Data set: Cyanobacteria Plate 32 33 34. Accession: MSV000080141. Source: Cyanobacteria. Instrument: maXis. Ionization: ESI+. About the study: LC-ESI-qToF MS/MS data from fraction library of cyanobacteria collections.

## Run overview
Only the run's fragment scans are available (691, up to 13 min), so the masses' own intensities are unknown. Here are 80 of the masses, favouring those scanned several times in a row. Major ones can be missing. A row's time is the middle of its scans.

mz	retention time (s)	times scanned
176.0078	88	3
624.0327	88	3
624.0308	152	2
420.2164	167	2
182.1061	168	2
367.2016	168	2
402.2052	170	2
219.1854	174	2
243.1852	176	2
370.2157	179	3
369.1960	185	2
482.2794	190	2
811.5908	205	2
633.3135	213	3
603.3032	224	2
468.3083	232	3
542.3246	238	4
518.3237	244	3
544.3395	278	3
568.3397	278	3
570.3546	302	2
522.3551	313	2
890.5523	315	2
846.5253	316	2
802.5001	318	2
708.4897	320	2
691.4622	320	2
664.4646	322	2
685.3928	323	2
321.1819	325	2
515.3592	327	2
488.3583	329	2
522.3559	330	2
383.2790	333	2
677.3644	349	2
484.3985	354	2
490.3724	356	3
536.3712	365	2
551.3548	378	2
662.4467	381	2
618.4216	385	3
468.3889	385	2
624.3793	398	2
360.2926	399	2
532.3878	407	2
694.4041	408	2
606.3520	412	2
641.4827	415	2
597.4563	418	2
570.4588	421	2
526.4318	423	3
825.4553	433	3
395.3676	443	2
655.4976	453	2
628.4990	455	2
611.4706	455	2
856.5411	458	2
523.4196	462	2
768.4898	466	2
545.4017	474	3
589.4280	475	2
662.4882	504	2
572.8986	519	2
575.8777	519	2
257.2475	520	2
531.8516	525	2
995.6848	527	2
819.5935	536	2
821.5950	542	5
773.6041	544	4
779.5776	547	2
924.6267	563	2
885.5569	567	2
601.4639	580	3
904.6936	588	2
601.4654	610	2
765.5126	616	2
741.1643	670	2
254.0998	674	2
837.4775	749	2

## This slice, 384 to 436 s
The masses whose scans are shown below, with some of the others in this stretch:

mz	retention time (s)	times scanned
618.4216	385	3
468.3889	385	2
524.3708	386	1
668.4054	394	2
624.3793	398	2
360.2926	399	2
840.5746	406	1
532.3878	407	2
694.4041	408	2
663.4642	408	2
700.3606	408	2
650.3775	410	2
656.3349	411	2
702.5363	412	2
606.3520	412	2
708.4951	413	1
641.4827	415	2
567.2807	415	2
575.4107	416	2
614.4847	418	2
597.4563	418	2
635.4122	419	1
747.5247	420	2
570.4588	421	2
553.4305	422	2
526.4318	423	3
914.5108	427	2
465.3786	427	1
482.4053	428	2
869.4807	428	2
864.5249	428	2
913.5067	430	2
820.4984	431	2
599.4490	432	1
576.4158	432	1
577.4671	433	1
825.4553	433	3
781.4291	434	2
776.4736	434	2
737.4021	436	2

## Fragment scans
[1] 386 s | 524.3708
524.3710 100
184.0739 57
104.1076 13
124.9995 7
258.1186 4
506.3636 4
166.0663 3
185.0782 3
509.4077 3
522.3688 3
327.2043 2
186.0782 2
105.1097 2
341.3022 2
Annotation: lysophosphatidylcholine; LPC 18:0; C26H54NO7P; [M+H]+.
Assigned peaks: 184.0739 = C5H15NO4P+; 166.0663 = C12H8N+; 124.9995 = C2H6O4P+; 104.1076 = C5H14NO+

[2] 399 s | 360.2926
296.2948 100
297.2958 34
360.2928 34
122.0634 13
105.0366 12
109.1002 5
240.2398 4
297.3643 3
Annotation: Ion C20H42NO2S+, likely [M+H]+ of C20H41NO2S; structure open.
Assigned peaks: 360.2928 = precursor; 296.2948 = C19H38NO+ loss of CH4OS; 122.0634 = C4H12NOS+; 105.0366 = C4H9OS+

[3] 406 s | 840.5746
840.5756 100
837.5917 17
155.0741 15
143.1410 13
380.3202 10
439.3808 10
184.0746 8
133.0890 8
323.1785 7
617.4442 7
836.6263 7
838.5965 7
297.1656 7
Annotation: Ion formula probably C46H83NO10P+.
Assigned peaks: 840.5756 = precursor; 617.4442 = C37H61O7+; 155.0741 = C11H9N+•; 133.0890 = C9H11N+•

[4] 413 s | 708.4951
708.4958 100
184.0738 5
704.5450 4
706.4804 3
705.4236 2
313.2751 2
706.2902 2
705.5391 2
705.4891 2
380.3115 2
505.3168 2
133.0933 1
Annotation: ether phosphatidylcholine; PC O-32:6; C40H70NO7P; [M+H]+.
Assigned peaks: 708.4958 = precursor; 313.2751 = C19H37O3+; 184.0738 = C5H15NO4P+

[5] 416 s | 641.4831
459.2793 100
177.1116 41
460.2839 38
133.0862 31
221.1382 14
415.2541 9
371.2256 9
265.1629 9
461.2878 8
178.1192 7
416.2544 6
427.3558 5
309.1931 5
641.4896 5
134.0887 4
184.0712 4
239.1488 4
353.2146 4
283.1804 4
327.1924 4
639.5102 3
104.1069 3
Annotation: Ion formula probably C33H69O11+. The call may need more than this one scan.
Ranked candidates for C33H68O11 [M+H]+: C13-Alcohol-10-ethoxylate, CCCCCCCCCCCCCOCCOCCOCCOCCOCCOCCOCCOCCOCCOCCO, p=0.12; CC(C)CCCCCCCCCCOCCOCCOCCOCCOCCOCCOCCOCCOCCOCCO, p=0.04; other, p=0.84
Assigned peaks: 641.4896 = precursor; 459.2793 = C20H43O11+ loss of C13H26; 415.2541 = C18H39O10+; 239.1488 = C10H23O6+; 221.1382 = C10H21O5+; 177.1116 = C8H17O4+; 133.0862 = C6H13O3+

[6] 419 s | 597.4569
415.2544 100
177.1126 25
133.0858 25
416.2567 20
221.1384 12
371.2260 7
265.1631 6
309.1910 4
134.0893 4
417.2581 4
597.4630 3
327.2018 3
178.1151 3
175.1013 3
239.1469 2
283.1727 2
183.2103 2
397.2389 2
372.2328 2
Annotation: Ion C31H65O10+, likely [M+H]+ of C31H64O10; structure open. Class: Organooxygen compounds.
Ranked candidates for C31H64O10 [M+H]+: CCCCCCCCCCCC(C)OCCOCCOCCOCCOCCOCCOCCOCCOCCO (in silico), p=0.07; CCCCCCCCCCCCCOCCOCCOCCOCCOCCOCCOCCOCCOCCO, p=0.06; CCCCCCCC(CCCCC)OCCOCCOCCOCCOCCOCCOCCOCCOCCO, p=0.04; other, p=0.83
Assigned peaks: 597.4630 = precursor; 415.2544 = C18H39O10+ loss of C13H26; 309.1910 = C14H29O7+; 221.1384 = C10H21O5+; 177.1126 = C8H17O4+; 133.0858 = C6H13O3+

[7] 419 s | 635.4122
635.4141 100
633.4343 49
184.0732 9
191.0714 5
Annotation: Comes out with scan 6, and the two masses fit one molecule, C31H64O10, as [M+H]+ there and [M+K]+ here. The ion is then C31H64KO10+.

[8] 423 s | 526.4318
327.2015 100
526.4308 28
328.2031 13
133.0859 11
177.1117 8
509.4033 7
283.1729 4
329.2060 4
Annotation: Ion C27H60NO8+, likely [M+NH4]+ of C27H56O8; structure open.
Ranked candidates for C27H56O8 [M+NH4]+: CCCCCCCCCCCC(C)OCCOCCOCCOCCOCCOCCOCCO (in silico), p=0.07; CCCCC(CCCC)(CCCC)OCCOCCOCCOCCOCCOCCOCCO, p=0.03; CCCCCCC(CCCCCC)OCCOCCOCCOCCOCCOCCOCCO (in silico), p=0.03; CCCCCCCCCCC(CC)OCCOCCOCCOCCOCCOCCOCCO (in silico), p=0.03; other, p=0.84
Assigned peaks: 526.4308 = precursor; 509.4033 = C27H57O8+ loss of NH3; 327.2015 = C14H31O8+ loss of C13H29N

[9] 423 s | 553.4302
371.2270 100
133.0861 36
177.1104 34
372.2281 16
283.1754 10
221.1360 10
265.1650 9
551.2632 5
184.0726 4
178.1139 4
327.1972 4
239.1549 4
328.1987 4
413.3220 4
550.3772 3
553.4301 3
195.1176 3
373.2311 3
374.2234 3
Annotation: Ion formula probably C29H61O9+. Another ion of the same compound would help confirm this.
Assigned peaks: 553.4301 = precursor; 371.2270 = C16H35O9+ loss of C13H26; 283.1754 = C12H27O7+; 265.1650 = C12H25O6+; 133.0861 = C6H13O3+

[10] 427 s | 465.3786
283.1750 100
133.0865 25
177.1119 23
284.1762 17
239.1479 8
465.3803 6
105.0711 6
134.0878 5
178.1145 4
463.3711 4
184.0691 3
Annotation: Ion C25H53O7+, likely [M+H]+ of C25H52O7; structure open. Class: Organooxygen compounds.
Ranked candidates for C25H52O7 [M+H]+: CCCCCCCCCCCCCOCCOCCOCCOCCOCCOCCO, p=0.08; CCCCCCCCC(CCCC)OCCOCCOCCOCCOCCOCCO, p=0.04; CCCCCCCC(CCCCC)OCCOCCOCCOCCOCCOCCO, p=0.04; CCCCCCCCCCCC(C)OCCOCCOCCOCCOCCOCCO (in silico), p=0.03; other, p=0.81
Assigned peaks: 465.3803 = precursor; 283.1750 = C12H27O7+ loss of C13H26

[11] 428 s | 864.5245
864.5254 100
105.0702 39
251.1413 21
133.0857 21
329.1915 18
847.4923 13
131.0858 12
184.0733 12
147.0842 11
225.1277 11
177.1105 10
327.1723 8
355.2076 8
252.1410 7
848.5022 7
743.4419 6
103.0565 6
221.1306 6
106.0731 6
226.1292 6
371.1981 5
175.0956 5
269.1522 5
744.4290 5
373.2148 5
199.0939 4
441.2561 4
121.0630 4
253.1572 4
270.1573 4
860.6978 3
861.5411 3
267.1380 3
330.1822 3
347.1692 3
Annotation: Small ions: 131.0858 C10H11+, 105.0702 C8H9+.

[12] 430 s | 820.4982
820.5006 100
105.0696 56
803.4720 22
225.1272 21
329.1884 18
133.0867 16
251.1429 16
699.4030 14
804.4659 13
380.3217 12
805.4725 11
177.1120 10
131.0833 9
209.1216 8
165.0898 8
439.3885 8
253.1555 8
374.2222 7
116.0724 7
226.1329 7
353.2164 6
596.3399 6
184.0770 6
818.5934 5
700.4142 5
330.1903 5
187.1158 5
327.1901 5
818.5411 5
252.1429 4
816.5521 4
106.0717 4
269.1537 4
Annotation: Neutral losses: NH3 to 803.4720. Small ions: 133.0867 C6H13O3+, 105.0696 C8H9+. Possible markers: 133.0867 (polyethylene glycol unit).

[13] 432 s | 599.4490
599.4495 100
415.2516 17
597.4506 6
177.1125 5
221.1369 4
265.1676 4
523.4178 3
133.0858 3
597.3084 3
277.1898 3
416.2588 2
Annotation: Ion formula probably C32H64NaO8+. Another ion of the same compound would help confirm this.

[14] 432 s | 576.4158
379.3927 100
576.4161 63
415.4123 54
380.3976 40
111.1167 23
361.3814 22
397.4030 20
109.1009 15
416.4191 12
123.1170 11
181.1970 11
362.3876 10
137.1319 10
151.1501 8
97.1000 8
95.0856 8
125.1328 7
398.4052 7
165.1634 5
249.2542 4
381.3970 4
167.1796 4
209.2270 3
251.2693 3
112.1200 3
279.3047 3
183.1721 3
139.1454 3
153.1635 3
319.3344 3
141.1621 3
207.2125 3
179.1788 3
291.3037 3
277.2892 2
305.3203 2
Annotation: Small ions: 165.1634 C12H21+, 125.1328 C9H17+, 123.1170 C9H15+, 111.1167 C8H15+, 109.1009 C8H13+, 95.0856 C7H11+.

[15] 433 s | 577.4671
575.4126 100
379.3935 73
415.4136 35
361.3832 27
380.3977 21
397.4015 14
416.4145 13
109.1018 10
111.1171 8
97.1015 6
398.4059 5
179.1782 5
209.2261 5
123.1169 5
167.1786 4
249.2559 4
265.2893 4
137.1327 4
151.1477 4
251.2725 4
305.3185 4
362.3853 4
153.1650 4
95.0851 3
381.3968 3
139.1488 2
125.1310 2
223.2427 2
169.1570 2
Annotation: Neutral losses: C6H10O5 to 415.4136. Small ions: 111.1171 C8H15+, 109.1018 C8H13+, 97.1015 C7H13+.

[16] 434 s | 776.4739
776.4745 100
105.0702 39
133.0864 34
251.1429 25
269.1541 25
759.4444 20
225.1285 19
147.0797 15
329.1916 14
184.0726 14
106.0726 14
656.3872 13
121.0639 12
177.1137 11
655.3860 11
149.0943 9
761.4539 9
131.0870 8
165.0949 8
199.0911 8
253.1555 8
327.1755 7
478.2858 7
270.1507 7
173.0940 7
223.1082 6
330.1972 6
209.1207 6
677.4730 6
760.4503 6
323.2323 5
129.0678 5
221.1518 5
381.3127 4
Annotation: Small ions: 133.0864 C6H13O3+, 105.0702 C8H9+. Possible markers: 133.0864 (polyethylene glycol unit).

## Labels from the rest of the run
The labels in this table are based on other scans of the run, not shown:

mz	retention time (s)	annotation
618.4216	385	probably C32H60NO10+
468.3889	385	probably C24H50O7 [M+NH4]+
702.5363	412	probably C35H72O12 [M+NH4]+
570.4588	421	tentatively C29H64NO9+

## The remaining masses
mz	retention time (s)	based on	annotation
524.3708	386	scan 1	LPC 18:0, C26H54NO7P [M+H]+
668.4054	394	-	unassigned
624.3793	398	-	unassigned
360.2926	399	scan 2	probably C20H41NO2S [M+H]+
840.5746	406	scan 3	tentatively C46H83NO10P+
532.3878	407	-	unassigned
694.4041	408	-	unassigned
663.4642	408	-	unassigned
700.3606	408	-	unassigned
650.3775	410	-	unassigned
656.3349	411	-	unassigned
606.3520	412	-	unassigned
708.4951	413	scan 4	PC O-32:6, C40H70NO7P [M+H]+
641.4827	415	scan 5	tentatively C33H69O11+, in a PEG-type series, so probably a contaminant
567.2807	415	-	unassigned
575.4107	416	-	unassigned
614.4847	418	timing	probably [M+NH4]+ of the molecule that gives 597.4563 (C31H64O10), in a PEG-type series, so probably a contaminant
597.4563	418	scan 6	probably C31H64O10 [M+H]+, in a PEG-type series, so probably a contaminant
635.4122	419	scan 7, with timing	probably [M+K]+ of the molecule that gives 597.4563 (C31H64O10), in a PEG-type series, so probably a contaminant
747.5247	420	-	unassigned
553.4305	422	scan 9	tentatively C29H61O9+, in a PEG-type series, so probably a contaminant
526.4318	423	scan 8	probably C27H56O8 [M+NH4]+
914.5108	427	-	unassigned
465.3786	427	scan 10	probably C25H52O7 [M+H]+, in a PEG-type series, so probably a contaminant
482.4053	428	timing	probably [M+NH4]+ of the molecule that gives 465.3786 (C25H52O7), in a PEG-type series, so probably a contaminant
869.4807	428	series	likely a PEG-type polymer or detergent, in a series 44.026 Da apart in neutral mass
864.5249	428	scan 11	unassigned
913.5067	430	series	likely a PEG-type polymer or detergent, in a series 44.026 Da apart in neutral mass
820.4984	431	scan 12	unassigned
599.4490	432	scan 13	tentatively C32H64NaO8+
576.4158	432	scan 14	unassigned
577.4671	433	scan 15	unassigned
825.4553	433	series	likely a PEG-type polymer or detergent, in a series 44.026 Da apart in neutral mass
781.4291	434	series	likely a PEG-type polymer or detergent, in a series 44.026 Da apart in neutral mass
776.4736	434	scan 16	unassigned
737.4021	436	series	likely a PEG-type polymer or detergent, in a series 44.026 Da apart in neutral mass

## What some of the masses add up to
- At 418 s, 3 masses probably come from one molecule, C31H64O10, in a PEG-type series, so probably a contaminant: 597.4563 [M+H]+, 614.4847 [M+NH4]+ and 635.4122 [M+K]+.
- At 427 s, 2 masses probably come from one molecule, C25H52O7, in a PEG-type series, so probably a contaminant: 465.3786 [M+H]+ and 482.4053 [M+NH4]+.